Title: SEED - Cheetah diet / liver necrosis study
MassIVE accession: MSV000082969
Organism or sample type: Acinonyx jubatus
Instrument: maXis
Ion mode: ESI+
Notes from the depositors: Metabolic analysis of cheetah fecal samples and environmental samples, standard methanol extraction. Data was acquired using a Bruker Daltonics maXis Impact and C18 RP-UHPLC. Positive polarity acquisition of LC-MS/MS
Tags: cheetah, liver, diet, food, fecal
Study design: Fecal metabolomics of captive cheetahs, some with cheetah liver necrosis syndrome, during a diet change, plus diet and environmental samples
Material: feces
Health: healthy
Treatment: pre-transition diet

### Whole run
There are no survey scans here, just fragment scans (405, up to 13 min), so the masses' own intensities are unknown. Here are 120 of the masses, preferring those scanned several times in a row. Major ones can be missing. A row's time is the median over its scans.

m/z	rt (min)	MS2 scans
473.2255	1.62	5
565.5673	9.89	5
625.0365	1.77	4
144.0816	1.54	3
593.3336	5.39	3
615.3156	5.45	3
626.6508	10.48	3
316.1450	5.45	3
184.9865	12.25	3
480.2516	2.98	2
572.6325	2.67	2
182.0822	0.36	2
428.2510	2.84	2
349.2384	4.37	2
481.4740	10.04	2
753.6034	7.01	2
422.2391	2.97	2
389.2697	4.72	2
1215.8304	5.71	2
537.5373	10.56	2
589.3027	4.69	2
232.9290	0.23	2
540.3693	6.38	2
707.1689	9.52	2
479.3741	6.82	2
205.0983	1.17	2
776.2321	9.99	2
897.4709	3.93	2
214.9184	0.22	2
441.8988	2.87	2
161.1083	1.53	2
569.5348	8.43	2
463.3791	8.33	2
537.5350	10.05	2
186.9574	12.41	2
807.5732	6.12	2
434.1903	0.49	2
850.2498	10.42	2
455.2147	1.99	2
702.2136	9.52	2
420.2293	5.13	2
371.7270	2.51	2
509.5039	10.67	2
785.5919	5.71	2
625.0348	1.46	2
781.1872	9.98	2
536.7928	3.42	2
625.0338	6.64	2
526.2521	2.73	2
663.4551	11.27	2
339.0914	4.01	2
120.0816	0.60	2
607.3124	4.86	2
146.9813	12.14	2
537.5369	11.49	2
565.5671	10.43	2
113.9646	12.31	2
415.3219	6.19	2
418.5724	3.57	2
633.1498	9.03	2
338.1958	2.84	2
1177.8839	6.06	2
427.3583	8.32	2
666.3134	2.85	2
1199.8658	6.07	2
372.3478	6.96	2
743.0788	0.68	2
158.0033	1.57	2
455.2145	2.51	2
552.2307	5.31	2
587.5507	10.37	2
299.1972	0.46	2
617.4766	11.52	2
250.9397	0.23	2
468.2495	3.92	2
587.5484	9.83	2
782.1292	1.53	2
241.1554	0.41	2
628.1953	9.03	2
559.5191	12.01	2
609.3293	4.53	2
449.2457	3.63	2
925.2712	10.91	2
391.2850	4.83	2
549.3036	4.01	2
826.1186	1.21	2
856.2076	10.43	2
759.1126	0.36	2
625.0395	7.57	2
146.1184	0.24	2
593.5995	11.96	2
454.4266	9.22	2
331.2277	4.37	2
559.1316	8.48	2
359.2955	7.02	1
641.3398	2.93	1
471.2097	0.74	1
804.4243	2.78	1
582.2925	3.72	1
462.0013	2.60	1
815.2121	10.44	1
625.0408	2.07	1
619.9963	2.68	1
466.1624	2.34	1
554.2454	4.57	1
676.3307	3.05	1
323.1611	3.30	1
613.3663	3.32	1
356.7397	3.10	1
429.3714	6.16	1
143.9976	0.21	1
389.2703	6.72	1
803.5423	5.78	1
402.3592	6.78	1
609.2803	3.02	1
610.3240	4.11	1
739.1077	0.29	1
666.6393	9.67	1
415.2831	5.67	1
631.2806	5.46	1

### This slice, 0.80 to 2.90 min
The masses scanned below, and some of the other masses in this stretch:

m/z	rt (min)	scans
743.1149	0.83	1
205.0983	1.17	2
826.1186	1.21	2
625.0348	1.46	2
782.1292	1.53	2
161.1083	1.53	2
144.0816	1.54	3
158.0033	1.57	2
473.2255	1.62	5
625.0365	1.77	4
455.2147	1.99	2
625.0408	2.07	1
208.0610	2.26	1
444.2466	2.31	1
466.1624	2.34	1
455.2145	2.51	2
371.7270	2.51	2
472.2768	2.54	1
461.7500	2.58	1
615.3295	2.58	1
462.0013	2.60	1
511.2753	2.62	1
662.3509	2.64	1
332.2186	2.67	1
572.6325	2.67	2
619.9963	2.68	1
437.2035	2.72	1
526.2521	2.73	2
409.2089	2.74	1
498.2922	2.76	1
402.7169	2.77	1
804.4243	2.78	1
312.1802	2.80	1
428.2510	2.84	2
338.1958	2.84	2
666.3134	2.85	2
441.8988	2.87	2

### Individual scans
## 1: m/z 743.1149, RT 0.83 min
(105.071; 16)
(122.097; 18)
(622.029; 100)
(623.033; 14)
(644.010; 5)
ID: Low-mass fragments fit 122.097 C8H12N+, 105.071 C8H9+. No confident formula. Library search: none.

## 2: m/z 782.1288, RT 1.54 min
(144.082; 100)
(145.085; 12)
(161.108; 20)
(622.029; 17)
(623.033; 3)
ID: Low-mass fragments fit 161.108 C10H13N2+, 144.082 C10H10N+. No confident formula. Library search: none.

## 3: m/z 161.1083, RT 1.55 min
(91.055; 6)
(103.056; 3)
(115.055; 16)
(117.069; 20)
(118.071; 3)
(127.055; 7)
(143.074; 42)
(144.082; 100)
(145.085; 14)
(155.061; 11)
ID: [M+H]+ of C10H12N2, probably Tryptamine, NCCc1c[nH]c2ccccc12.
Structure candidates for C10H12N2 [M+H]+, most likely first: Tryptamine, NCCc1c[nH]c2ccccc12 (0.83) | none of these (0.17)
Peaks: 91.055: C7H7+ | 115.055: C9H7+ | 143.074: C10H9N+• | 144.082: C10H10N+

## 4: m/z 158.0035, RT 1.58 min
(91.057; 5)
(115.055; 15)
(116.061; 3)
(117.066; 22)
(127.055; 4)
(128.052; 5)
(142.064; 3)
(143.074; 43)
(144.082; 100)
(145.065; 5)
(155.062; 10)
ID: No confident formula. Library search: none.

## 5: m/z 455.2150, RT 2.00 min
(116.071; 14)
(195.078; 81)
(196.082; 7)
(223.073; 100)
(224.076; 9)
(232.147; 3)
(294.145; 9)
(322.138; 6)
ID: Ion formula probably C20H31N4O8+. This spectrum alone may not be enough to confirm it.
Peaks: 116.071: C5H10NO2+ | 195.078: C9H11N2O3+ | 223.073: C10H11N2O4+ | 294.145: C14H20N3O4+

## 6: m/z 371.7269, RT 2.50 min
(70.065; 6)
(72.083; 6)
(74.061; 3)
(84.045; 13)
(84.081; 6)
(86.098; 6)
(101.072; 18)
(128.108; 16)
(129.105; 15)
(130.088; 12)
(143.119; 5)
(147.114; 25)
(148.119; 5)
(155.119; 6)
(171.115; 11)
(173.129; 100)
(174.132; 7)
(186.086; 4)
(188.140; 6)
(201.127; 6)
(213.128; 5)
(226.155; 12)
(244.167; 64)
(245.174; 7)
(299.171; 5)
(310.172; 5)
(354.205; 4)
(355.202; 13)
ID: Low-mass fragments fit 155.119 C8H15N2O+, 130.088 C6H12NO2+, 101.072 C4H9N2O+, 84.081 C5H10N+, 84.045 C4H6NO+, 70.065 C4H8N+. No confident formula. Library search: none.

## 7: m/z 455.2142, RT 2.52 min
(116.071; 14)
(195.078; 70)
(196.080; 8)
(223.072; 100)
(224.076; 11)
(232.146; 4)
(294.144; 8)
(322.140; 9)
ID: Ion formula probably C20H31N4O8+. This spectrum alone may not be enough to confirm it.
Peaks: 116.071: C5H10NO2+ | 195.078: C9H11N2O3+ | 223.072: C10H11N2O4+ | 322.140: C15H20N3O5+

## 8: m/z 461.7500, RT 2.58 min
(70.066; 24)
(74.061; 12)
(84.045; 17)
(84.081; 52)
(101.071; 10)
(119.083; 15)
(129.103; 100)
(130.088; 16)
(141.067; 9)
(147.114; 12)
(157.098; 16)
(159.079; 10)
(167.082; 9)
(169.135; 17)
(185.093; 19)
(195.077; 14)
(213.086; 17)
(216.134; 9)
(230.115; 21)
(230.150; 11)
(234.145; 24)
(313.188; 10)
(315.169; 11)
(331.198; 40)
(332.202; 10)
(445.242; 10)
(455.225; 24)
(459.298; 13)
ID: Low-mass fragments fit 101.071 C4H9N2O+, 84.081 C5H10N+, 84.045 C4H6NO+, 74.061 C3H8NO+, 70.066 C4H8N+. Often a marker: 84.081 (lysine or pipecolate immonium), 84.045 (glutamate or glutamine fragment), 70.066 (proline immonium); isomers are possible. No confident formula. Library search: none.

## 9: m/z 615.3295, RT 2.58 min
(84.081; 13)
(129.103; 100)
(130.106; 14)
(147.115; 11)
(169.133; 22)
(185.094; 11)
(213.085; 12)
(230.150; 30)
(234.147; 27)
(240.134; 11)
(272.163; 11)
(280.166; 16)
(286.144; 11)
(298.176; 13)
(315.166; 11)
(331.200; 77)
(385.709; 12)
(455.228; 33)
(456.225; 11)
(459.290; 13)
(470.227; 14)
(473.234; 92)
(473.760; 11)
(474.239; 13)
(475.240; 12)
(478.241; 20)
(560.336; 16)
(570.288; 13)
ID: Low-mass fragments fit 84.081 C5H10N+. No confident formula. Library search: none.

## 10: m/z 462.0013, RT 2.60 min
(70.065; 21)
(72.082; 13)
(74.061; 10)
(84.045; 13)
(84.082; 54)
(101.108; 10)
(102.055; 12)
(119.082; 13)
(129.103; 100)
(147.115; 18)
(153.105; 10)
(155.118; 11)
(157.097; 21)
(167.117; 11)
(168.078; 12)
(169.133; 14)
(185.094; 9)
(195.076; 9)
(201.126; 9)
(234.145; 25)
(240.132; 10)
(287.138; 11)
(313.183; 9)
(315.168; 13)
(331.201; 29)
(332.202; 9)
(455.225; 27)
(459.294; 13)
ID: Low-mass fragments fit 168.078 C7H10N3O2+, 102.055 C4H8NO2+, 101.108 C5H13N2+, 84.082 C5H10N+, 84.045 C4H6NO+, 74.061 C3H8NO+, 72.082 C4H10N+, 70.065 C4H8N+. Often a marker: 84.082 (lysine or pipecolate immonium), 70.065 (proline immonium); isomers are possible. No confident formula. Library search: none.

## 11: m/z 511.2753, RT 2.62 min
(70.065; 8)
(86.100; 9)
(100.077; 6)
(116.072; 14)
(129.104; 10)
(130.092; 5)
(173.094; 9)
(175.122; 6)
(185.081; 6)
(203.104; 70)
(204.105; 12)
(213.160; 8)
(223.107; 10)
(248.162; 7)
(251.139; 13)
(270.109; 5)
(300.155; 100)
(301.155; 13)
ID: Low-mass fragments fit 116.072 C5H10NO2+, 100.077 C5H10NO+, 70.065 C4H8N+. No confident formula. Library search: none.

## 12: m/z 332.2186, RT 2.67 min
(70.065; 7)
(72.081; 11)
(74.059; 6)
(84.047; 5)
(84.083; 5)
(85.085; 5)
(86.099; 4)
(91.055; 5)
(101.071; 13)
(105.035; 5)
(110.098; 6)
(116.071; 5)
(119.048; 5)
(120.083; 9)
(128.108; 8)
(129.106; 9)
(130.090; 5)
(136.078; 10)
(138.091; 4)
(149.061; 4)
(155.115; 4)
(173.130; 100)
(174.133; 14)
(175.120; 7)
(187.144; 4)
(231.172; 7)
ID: Likely formula C15H29N3O5 ([M+H]+, ion C15H30N3O5+).
Structure candidates for C15H29N3O5 [M+H]+, most likely first: Thr-Val-Ile, CCC(C)C(NC(=O)C(NC(=O)C(N)C(C)O)C(C)C)C(=O)O (0.22) | Thr-Val-Leu, CC(C)CC(NC(=O)C(NC(=O)C(N)C(C)O)C(C)C)C(=O)O (0.12) | none of these (0.66)
Peaks: 70.065: C4H8N+ | 72.081: C4H10N+ | 91.055: C7H7+ | 101.071: C4H9N2O+ | 105.035: C7H5O+ | 110.098: C7H12N+ | 116.071: C5H10NO2+ | 128.108: C7H14NO+ | 149.061: C9H9O2+ | 173.130: C8H17N2O2+ | 231.172: C11H23N2O3+

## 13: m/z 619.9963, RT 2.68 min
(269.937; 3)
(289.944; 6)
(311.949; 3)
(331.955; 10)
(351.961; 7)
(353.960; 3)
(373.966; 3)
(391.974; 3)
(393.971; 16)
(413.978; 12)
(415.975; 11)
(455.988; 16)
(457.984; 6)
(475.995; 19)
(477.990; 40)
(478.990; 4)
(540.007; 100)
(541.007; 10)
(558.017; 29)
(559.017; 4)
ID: Likely inorganic or metal-containing ion.

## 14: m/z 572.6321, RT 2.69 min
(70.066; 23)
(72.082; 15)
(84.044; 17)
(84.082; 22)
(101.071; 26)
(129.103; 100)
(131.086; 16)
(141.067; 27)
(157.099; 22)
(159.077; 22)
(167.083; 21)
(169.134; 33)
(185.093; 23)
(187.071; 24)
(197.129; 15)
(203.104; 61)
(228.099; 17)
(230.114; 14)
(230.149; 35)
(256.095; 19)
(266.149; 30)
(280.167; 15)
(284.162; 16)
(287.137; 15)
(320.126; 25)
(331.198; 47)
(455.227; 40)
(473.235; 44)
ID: Low-mass fragments fit 159.077 C6H11N2O3+, 141.067 C6H9N2O2+, 131.086 C10H11+, 129.103 C6H13N2O+, 101.071 C4H9N2O+, 84.082 C5H10N+, 84.044 C4H6NO+, 70.066 C4H8N+. Often a marker: 84.082 (lysine or pipecolate immonium), 84.044 (glutamate or glutamine fragment), 70.066 (proline immonium); isomers are possible. No confident formula. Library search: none.

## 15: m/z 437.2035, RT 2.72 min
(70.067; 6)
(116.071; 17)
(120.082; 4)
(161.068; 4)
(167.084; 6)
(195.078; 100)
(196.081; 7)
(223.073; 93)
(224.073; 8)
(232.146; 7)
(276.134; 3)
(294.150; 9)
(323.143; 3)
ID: Ion formula probably C20H29N4O7+.
Peaks: 116.071: C5H10NO2+ | 120.082: C8H10N+ | 195.078: C9H11N2O3+ | 223.073: C10H11N2O4+ | 232.146: C13H18N3O+

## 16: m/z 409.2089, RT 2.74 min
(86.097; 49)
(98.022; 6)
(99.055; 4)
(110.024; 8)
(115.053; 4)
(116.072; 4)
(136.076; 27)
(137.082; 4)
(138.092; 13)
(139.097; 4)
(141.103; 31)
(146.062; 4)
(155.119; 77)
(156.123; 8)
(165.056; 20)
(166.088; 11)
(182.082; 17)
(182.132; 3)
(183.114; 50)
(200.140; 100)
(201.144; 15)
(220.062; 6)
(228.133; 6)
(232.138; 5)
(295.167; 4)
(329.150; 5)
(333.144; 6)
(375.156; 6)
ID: Tentatively Asn-Leu-Tyr, CC(C)CC(NC(=O)C(N)CC(N)=O)C(=O)NC(Cc1ccc(O)cc1)C(=O)O or a related isomer (C19H28N4O6, [M+H]+).
Structure candidates for C19H28N4O6 [M+H]+, most likely first: Asn-Leu-Tyr, CC(C)CC(NC(=O)C(N)CC(N)=O)C(=O)NC(Cc1ccc(O)cc1)C(=O)O (0.42) | Asn-Ile-Tyr, CCC(C)C(NC(=O)C(N)CC(N)=O)C(=O)NC(Cc1ccc(O)cc1)C(=O)O (0.10) | none of these (0.48)
Peaks: 86.097: C5H12N+ | 110.024: C5H4NO2+ | 136.076: C8H10NO+ | 138.092: C8H12NO+ | 141.103: C7H13N2O+ | 155.119: C8H15N2O+ | 165.056: C9H9O3+ | 166.088: C9H12NO2+ | 182.082: C9H12NO3+ | 183.114: C9H15N2O2+ | 200.140: C9H18N3O2+ | 220.062: C11H10NO4+ | 295.167: C15H23N2O4+ | 329.150: C13H21N4O6+

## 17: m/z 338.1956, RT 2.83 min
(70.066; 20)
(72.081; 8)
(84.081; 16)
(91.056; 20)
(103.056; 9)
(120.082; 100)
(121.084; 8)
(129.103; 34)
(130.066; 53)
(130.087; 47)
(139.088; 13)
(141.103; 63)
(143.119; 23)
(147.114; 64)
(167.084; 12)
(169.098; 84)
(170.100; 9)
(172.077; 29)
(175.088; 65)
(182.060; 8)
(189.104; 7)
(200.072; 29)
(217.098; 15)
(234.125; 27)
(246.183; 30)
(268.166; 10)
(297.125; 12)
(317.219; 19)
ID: Low-mass fragments fit 147.114 C6H15N2O2+, 130.066 C9H8N+, 120.082 C8H10N+, 103.056 C8H7+, 91.056 C7H7+, 84.081 C5H10N+, 72.081 C4H10N+, 70.066 C4H8N+. Often a marker: 130.066 (indole methylene), 120.082 (phenylalanine immonium), 91.056 (benzyl or tropylium); isomers are possible. No confident formula. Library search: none.

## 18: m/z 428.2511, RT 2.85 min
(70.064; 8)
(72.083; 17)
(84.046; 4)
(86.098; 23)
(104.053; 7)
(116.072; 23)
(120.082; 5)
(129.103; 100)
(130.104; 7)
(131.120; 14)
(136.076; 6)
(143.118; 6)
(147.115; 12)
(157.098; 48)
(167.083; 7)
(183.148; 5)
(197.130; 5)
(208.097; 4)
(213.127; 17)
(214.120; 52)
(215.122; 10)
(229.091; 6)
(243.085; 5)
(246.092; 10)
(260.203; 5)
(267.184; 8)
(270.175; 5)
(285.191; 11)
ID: Tentatively CC(C)C(NC(=O)CN)C(=O)NCC(=O)NC(C(=O)N1CCCC1C(=O)O)C(C)C or a related isomer (C19H33N5O6, [M+H]+). Class: Polypeptides.
Peaks: 86.098: C5H12N+ | 116.072: C5H10NO2+ | 120.082: C8H10N+ | 129.103: C6H13N2O+ | 147.115: C6H15N2O2+ | 157.098: C7H13N2O2+ | 167.083: C8H11N2O2+ | 197.130: C10H17N2O2+ | 213.127: C13H15N3+• | 214.120: C9H16N3O3+ | 260.203: C17H26NO+ | 267.184: C13H23N4O2+

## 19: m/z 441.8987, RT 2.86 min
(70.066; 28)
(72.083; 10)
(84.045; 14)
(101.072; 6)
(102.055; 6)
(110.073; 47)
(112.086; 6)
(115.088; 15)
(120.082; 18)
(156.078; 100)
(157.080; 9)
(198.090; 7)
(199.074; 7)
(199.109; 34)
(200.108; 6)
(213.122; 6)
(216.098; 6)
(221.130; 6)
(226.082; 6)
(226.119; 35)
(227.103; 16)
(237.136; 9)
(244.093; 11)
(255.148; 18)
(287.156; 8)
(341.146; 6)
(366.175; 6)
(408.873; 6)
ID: Low-mass fragments fit 120.082 C8H10N+, 115.088 C5H11N2O+, 102.055 C4H8NO2+, 101.072 C4H9N2O+, 84.045 C4H6NO+, 70.066 C4H8N+. Often a marker: 120.082 (phenylalanine immonium), 70.066 (proline immonium); isomers are possible. No confident formula. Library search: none.

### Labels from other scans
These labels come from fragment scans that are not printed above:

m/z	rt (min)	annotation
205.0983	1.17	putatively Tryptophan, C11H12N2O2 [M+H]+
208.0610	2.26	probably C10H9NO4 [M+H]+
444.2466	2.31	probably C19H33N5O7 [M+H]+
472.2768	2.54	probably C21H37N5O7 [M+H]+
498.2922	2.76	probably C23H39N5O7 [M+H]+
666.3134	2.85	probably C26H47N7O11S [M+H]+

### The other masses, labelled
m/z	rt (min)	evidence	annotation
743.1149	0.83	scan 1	unknown
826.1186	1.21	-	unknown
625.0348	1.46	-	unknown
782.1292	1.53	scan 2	unknown
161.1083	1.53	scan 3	likely Tryptamine, C10H12N2 [M+H]+
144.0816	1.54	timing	probably [M+H-NH3]+ of the molecule that gives 161.1083 (likely Tryptamine)
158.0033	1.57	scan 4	unknown
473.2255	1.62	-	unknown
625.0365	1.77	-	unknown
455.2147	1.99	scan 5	tentatively C20H31N4O8+
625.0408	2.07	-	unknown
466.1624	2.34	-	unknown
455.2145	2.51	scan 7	tentatively C20H31N4O8+
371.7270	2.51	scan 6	unknown
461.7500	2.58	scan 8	unknown
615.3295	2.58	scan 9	unknown
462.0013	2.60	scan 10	unknown
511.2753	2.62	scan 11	unknown
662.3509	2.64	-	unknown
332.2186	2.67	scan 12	probably C15H29N3O5 [M+H]+
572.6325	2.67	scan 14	unknown
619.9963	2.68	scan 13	probably an inorganic or metal-containing ion
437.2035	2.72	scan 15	tentatively C20H29N4O7+
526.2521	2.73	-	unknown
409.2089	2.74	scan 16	tentatively Asn-Leu-Tyr or an isomer, C19H28N4O6 [M+H]+
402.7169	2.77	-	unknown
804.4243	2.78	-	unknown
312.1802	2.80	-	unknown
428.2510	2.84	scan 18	tentatively CC(C)C(NC(=O)CN)C(=O)NCC(=O)NC(C(=O)N1CCCC1C(=O)O)C(C)C or an isomer, C19H33N5O6 [M+H]+
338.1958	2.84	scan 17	unknown
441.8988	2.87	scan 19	unknown

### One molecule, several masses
- At 1.53 min, 2 masses probably come from one molecule, likely Tryptamine (C10H12N2): 161.1083 [M+H]+ and 144.0816 [M+H-NH3]+.